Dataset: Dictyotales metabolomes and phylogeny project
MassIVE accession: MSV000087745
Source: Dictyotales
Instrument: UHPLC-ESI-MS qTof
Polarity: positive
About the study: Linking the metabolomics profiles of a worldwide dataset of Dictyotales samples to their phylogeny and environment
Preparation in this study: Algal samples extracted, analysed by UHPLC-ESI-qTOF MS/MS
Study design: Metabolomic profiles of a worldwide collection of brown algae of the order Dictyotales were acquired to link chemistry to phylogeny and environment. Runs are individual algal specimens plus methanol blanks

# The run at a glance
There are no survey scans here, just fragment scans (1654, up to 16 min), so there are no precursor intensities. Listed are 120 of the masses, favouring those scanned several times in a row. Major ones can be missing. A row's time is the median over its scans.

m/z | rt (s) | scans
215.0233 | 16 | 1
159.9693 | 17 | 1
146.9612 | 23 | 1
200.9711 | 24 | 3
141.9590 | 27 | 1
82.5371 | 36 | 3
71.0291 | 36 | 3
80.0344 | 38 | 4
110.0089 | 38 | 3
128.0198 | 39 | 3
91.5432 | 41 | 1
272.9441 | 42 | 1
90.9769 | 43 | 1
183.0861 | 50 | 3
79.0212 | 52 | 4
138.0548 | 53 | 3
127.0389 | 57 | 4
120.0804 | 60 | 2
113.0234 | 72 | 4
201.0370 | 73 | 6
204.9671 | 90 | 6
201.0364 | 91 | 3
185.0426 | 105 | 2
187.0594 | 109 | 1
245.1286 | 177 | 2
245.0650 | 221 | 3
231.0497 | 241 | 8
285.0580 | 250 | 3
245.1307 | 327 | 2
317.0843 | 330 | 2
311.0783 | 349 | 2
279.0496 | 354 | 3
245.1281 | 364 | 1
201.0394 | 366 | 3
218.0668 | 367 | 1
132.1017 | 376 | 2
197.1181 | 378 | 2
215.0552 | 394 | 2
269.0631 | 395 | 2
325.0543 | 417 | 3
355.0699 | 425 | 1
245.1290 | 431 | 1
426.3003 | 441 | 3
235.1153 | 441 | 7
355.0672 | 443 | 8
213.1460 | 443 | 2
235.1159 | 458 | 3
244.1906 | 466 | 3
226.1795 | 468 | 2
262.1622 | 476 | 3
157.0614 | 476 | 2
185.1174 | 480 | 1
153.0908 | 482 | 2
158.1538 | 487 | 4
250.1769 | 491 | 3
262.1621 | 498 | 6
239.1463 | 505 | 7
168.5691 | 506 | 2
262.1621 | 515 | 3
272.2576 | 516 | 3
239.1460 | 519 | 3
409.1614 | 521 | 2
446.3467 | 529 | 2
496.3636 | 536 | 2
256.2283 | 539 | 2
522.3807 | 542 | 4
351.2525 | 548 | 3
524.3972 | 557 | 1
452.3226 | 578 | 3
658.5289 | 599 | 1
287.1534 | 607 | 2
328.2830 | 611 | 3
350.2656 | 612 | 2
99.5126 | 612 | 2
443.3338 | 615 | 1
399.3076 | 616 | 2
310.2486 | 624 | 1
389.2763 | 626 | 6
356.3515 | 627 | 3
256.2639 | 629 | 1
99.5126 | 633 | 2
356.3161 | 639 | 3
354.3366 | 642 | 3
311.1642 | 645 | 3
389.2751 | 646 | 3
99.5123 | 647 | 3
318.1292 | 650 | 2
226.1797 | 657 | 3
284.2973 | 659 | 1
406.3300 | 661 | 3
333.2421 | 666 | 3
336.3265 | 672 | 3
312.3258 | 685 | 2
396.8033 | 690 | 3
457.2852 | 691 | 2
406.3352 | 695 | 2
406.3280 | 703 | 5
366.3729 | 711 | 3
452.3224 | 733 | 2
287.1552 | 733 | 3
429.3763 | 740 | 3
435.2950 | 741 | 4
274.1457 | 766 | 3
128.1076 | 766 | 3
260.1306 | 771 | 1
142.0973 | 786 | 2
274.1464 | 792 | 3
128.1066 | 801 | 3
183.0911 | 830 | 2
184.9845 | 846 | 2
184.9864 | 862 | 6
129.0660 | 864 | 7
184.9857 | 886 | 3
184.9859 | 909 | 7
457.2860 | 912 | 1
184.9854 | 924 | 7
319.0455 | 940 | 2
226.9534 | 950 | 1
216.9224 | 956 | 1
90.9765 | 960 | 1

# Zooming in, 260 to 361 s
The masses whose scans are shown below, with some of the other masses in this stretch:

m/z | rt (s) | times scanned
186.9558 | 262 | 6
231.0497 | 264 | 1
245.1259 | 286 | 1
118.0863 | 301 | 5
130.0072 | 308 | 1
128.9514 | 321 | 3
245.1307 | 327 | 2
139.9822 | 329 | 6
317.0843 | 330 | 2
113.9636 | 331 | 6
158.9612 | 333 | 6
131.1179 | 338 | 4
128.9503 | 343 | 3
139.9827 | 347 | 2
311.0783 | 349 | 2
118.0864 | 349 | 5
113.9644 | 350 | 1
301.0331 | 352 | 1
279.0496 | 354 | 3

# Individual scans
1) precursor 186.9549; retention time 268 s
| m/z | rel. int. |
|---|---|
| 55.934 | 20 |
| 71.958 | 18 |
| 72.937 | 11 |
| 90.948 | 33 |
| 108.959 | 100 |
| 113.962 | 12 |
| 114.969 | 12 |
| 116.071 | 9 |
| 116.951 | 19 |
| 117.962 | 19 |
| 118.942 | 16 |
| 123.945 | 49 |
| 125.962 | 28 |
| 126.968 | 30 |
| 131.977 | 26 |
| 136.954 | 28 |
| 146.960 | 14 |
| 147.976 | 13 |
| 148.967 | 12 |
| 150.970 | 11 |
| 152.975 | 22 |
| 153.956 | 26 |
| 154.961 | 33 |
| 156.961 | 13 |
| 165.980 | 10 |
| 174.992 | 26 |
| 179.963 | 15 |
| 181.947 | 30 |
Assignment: Likely inorganic or metal-containing ion. Confidence 0.80.

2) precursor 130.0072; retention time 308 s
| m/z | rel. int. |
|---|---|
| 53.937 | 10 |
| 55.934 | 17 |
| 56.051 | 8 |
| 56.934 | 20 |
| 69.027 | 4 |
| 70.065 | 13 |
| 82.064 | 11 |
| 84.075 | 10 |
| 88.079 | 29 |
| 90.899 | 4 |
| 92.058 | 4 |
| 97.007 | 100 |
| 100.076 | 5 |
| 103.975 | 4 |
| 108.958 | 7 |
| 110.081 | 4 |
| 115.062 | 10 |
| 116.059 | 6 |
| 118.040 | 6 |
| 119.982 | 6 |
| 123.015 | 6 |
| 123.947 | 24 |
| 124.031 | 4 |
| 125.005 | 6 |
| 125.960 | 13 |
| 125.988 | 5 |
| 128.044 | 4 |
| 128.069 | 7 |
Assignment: Not annotated.

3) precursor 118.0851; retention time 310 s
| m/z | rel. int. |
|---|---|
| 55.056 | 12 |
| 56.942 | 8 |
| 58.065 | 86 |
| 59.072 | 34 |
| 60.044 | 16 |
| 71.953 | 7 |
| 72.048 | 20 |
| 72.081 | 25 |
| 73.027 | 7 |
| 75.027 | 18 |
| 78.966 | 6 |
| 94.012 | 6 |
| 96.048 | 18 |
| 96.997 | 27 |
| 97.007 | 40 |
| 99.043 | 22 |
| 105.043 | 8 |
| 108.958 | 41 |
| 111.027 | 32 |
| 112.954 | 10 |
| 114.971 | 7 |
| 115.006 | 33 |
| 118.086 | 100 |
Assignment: Precursor loses C2H4O2 to 58.065. Low-mass fragments fit 72.081 C4H10N+, 60.044 C2H6NO+, 58.065 C3H8N+.

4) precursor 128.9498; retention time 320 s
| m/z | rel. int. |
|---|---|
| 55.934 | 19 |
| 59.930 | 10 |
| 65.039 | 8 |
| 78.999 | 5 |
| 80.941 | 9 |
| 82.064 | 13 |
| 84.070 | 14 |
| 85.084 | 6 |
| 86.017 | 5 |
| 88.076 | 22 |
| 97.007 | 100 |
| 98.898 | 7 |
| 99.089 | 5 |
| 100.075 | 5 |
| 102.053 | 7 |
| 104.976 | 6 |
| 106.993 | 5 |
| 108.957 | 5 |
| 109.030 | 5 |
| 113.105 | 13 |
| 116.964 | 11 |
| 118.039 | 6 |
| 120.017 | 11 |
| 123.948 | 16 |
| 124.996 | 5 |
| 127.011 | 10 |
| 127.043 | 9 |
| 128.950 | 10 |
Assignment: Tentative composition C2H3Cl2O2+. This scan alone may not settle the call. Much of the strong signal is not assigned to this ion.

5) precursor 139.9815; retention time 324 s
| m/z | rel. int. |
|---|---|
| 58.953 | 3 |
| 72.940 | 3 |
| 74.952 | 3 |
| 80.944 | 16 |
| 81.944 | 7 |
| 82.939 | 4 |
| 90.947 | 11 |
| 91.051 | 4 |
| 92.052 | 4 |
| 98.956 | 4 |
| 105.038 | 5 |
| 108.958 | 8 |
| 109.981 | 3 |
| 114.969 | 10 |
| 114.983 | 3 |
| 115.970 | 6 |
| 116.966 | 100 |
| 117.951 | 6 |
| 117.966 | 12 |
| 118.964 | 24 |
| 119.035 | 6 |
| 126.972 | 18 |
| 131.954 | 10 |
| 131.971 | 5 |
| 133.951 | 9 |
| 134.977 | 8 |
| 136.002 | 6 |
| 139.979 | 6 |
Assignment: Likely inorganic or metal-containing ion. Confidence 0.65.

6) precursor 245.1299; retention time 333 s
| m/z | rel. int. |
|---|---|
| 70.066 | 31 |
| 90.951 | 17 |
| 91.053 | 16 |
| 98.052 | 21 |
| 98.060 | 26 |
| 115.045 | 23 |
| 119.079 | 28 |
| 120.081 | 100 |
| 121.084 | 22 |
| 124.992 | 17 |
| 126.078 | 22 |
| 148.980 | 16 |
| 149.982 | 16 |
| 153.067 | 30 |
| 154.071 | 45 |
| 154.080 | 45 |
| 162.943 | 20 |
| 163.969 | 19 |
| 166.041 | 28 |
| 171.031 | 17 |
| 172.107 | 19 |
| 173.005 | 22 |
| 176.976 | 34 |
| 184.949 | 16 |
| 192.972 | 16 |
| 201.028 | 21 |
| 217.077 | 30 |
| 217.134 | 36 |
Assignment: Low-mass fragments fit 120.081 C8H10N+, 70.066 C4H8N+.

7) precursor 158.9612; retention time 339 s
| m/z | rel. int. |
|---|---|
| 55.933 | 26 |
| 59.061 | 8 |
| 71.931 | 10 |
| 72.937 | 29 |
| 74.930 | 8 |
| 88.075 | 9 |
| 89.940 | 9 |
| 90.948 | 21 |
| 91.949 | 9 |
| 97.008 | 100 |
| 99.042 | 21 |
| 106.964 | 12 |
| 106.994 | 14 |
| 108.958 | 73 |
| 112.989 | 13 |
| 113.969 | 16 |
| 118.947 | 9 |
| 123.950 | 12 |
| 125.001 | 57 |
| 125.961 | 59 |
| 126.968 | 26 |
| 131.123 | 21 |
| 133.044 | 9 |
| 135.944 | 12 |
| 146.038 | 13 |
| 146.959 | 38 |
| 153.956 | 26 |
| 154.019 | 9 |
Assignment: Likely inorganic or metal-containing ion. Confidence 0.80.

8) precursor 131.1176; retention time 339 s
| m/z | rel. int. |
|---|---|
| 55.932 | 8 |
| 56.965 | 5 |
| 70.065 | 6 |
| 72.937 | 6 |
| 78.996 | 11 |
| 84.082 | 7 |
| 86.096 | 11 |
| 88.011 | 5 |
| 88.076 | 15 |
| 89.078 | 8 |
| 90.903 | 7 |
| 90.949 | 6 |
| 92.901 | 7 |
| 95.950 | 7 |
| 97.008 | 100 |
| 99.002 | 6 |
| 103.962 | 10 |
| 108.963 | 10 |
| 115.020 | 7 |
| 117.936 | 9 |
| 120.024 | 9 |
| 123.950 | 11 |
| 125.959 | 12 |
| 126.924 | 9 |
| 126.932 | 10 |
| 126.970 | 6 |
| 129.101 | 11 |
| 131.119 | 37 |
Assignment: Tentative composition C6H15N2O+. Much of the strong signal is not assigned to this ion.

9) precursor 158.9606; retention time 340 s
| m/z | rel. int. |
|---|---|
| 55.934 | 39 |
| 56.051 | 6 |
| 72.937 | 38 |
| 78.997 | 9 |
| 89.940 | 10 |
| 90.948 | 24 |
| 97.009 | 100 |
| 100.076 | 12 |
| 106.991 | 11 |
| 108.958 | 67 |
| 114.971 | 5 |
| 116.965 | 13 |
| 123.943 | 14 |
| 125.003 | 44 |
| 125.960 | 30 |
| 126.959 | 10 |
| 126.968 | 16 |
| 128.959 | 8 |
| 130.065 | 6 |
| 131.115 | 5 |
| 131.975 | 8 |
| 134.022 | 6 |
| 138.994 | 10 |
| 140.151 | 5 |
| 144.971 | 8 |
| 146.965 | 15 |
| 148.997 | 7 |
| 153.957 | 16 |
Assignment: Likely inorganic or metal-containing ion. Confidence 0.80.

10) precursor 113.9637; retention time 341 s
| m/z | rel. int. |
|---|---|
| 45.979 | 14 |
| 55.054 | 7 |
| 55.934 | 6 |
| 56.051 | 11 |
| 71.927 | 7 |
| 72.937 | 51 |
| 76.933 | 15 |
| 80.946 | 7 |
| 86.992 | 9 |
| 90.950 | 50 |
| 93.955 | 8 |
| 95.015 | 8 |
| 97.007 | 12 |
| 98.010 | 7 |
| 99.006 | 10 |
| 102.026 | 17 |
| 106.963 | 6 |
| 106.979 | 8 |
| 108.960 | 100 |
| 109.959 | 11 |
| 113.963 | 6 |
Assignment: Likely inorganic or metal-containing ion. Confidence 0.80.

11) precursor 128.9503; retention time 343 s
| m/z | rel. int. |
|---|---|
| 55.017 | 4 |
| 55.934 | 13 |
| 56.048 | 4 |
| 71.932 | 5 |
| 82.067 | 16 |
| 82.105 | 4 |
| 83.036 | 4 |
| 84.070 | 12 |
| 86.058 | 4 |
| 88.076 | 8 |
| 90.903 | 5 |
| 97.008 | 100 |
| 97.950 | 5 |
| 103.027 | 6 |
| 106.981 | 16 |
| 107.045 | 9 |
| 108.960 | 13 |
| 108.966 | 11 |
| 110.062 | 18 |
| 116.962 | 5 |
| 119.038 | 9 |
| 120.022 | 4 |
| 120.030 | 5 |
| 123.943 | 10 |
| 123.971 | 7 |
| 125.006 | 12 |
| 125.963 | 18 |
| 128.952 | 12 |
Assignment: Tentative composition C2H3Cl2O2+. Much of the strong signal is not assigned to this ion.

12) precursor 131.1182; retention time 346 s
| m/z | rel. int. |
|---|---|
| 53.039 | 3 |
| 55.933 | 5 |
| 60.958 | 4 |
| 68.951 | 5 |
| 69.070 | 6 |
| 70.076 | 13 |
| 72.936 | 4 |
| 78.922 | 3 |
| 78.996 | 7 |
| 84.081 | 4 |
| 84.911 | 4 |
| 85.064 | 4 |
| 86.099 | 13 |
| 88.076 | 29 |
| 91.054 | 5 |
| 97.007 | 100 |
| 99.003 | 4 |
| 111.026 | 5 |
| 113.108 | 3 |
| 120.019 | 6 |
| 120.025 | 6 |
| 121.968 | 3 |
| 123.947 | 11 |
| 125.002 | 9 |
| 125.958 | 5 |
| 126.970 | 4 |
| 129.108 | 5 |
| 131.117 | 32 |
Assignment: Tentative composition C6H15N2O+. This scan alone may not settle the call. Much of the strong signal is not assigned to this ion.

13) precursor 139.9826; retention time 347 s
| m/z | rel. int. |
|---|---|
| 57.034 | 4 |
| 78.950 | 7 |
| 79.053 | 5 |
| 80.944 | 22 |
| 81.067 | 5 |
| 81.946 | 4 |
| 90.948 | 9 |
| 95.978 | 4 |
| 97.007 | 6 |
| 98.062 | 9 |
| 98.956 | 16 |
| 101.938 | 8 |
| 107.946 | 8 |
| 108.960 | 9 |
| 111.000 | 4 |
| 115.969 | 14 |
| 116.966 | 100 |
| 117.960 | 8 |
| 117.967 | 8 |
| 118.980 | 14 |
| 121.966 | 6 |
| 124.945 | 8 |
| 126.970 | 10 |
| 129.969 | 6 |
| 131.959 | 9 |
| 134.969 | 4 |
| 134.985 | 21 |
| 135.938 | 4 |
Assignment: Likely inorganic or metal-containing ion. Confidence 0.65.

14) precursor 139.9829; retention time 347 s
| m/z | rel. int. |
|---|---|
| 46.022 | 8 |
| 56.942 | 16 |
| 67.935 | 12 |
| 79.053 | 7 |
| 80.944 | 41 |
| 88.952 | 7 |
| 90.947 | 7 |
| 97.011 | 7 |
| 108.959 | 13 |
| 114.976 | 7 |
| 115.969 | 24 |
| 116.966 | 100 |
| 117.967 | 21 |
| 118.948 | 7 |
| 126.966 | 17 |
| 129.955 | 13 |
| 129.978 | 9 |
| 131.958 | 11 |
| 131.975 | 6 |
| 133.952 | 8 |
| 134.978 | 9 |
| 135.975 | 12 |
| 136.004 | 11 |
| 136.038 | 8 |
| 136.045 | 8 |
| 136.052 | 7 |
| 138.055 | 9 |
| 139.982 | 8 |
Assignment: Likely inorganic or metal-containing ion. Confidence 0.65.

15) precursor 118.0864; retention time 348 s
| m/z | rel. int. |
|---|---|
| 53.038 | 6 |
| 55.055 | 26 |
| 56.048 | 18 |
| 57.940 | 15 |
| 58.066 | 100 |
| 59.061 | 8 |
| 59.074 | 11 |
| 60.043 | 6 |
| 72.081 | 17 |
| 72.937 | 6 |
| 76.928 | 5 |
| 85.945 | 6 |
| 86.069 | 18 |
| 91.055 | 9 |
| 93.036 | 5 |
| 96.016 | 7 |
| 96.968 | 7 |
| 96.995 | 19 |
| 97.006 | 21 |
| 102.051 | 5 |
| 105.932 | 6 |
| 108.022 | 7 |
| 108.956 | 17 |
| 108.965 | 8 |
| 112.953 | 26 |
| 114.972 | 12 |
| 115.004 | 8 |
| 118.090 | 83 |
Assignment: Precursor loses CH2O2 to 72.081, C2H4O2 to 58.066. Low-mass fragments fit 72.081 C4H10N+, 59.061 C2H7N2+, 58.066 C3H8N+, 55.055 C4H7+. Candidate ion formulas, none certain: C5H12NO2+ 0.26. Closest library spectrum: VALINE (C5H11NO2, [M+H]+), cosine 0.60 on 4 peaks; too weak to name it.

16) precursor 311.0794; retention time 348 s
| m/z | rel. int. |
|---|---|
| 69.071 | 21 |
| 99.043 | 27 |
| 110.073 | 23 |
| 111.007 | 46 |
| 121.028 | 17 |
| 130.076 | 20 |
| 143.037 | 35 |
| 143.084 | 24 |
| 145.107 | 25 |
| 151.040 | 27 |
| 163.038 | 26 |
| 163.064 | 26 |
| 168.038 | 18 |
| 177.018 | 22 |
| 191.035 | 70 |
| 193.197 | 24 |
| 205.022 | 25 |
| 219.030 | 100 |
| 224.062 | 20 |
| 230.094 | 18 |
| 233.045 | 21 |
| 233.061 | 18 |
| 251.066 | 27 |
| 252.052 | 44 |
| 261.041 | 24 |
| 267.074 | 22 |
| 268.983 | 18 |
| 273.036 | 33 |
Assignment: Low-mass fragments fit 111.007 C5H3O3+.

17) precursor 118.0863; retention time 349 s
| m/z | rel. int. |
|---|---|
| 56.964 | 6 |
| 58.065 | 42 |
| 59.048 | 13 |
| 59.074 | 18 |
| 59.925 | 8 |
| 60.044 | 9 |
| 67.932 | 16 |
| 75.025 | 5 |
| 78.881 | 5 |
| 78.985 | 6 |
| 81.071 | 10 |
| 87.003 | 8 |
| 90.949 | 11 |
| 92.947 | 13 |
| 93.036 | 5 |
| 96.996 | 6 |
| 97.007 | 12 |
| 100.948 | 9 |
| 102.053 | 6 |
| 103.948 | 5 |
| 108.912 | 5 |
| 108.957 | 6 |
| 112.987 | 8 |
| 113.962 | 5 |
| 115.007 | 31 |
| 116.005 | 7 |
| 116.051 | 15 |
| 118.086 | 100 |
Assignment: Tentative composition C5H12NO2+.

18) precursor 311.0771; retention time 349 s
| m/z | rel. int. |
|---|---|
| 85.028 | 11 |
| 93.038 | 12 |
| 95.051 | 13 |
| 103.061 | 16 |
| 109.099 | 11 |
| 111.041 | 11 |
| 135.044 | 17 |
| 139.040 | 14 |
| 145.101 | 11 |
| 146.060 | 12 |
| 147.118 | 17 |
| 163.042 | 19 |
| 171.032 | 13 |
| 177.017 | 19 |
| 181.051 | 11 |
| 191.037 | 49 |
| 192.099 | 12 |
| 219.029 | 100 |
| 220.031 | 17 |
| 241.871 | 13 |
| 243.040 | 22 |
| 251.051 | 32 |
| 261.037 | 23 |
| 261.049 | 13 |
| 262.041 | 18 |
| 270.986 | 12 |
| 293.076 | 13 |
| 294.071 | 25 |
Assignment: Low-mass fragments fit 85.028 C4H5O2+.

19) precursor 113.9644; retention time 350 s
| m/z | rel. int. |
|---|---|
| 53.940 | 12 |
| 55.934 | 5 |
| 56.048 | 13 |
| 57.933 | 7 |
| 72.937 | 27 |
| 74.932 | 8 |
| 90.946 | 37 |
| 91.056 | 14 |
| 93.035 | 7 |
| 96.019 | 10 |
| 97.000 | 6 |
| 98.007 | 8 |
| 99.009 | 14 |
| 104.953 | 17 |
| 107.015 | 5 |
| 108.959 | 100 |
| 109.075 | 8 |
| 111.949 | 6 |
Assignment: Likely inorganic or metal-containing ion. Confidence 0.80.

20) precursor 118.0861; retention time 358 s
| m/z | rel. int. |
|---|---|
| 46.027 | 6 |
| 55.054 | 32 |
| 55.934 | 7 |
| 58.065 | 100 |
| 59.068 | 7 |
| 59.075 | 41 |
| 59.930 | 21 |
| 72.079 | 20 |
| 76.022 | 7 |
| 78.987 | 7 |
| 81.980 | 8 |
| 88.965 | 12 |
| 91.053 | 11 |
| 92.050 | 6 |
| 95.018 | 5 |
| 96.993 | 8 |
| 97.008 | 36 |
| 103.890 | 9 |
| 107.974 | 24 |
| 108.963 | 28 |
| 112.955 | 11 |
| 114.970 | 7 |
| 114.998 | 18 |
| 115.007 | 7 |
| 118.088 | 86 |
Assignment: Precursor loses C2H4O2 to 58.065. Low-mass fragments fit 58.065 C3H8N+, 55.054 C4H7+.

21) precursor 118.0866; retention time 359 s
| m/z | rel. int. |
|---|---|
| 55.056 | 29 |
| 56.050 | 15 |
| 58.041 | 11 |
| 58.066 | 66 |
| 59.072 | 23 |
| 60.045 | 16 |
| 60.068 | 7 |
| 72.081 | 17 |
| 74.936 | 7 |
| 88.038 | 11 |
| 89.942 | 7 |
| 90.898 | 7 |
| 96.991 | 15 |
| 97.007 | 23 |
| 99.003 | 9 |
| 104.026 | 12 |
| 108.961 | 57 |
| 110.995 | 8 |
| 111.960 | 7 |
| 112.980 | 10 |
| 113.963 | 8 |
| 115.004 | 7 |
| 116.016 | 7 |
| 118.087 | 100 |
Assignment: Tentative composition C5H12NO2+.

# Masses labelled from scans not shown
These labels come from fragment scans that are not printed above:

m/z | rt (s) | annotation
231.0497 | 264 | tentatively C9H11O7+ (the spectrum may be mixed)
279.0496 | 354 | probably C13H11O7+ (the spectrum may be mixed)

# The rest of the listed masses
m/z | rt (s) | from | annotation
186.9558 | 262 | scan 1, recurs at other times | probably an inorganic or metal-containing ion (perhaps background, or a peak's tail)
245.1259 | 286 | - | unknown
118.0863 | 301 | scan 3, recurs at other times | unknown (perhaps background, or a peak's tail)
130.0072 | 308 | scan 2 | unknown
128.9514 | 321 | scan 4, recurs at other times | tentatively C2H3Cl2O2+ (the spectrum may be mixed) (perhaps background, or a peak's tail)
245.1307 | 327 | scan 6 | unknown
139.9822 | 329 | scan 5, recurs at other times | probably an inorganic or metal-containing ion (perhaps background, or a peak's tail)
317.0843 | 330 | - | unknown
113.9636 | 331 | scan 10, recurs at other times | probably an inorganic or metal-containing ion (perhaps background, or a peak's tail)
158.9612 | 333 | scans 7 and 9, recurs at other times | probably an inorganic or metal-containing ion (perhaps background, or a peak's tail)
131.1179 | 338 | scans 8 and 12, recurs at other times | tentatively C6H15N2O+ (the spectrum may be mixed) (perhaps background, or a peak's tail)
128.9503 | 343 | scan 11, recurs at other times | tentatively C2H3Cl2O2+ (the spectrum may be mixed) (perhaps background, or a peak's tail)
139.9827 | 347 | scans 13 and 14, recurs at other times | probably an inorganic or metal-containing ion (perhaps background, or a peak's tail)
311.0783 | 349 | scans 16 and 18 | unknown
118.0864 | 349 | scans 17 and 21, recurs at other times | tentatively C5H12NO2+ (perhaps background, or a peak's tail)
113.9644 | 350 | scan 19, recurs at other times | probably an inorganic or metal-containing ion (perhaps background, or a peak's tail)
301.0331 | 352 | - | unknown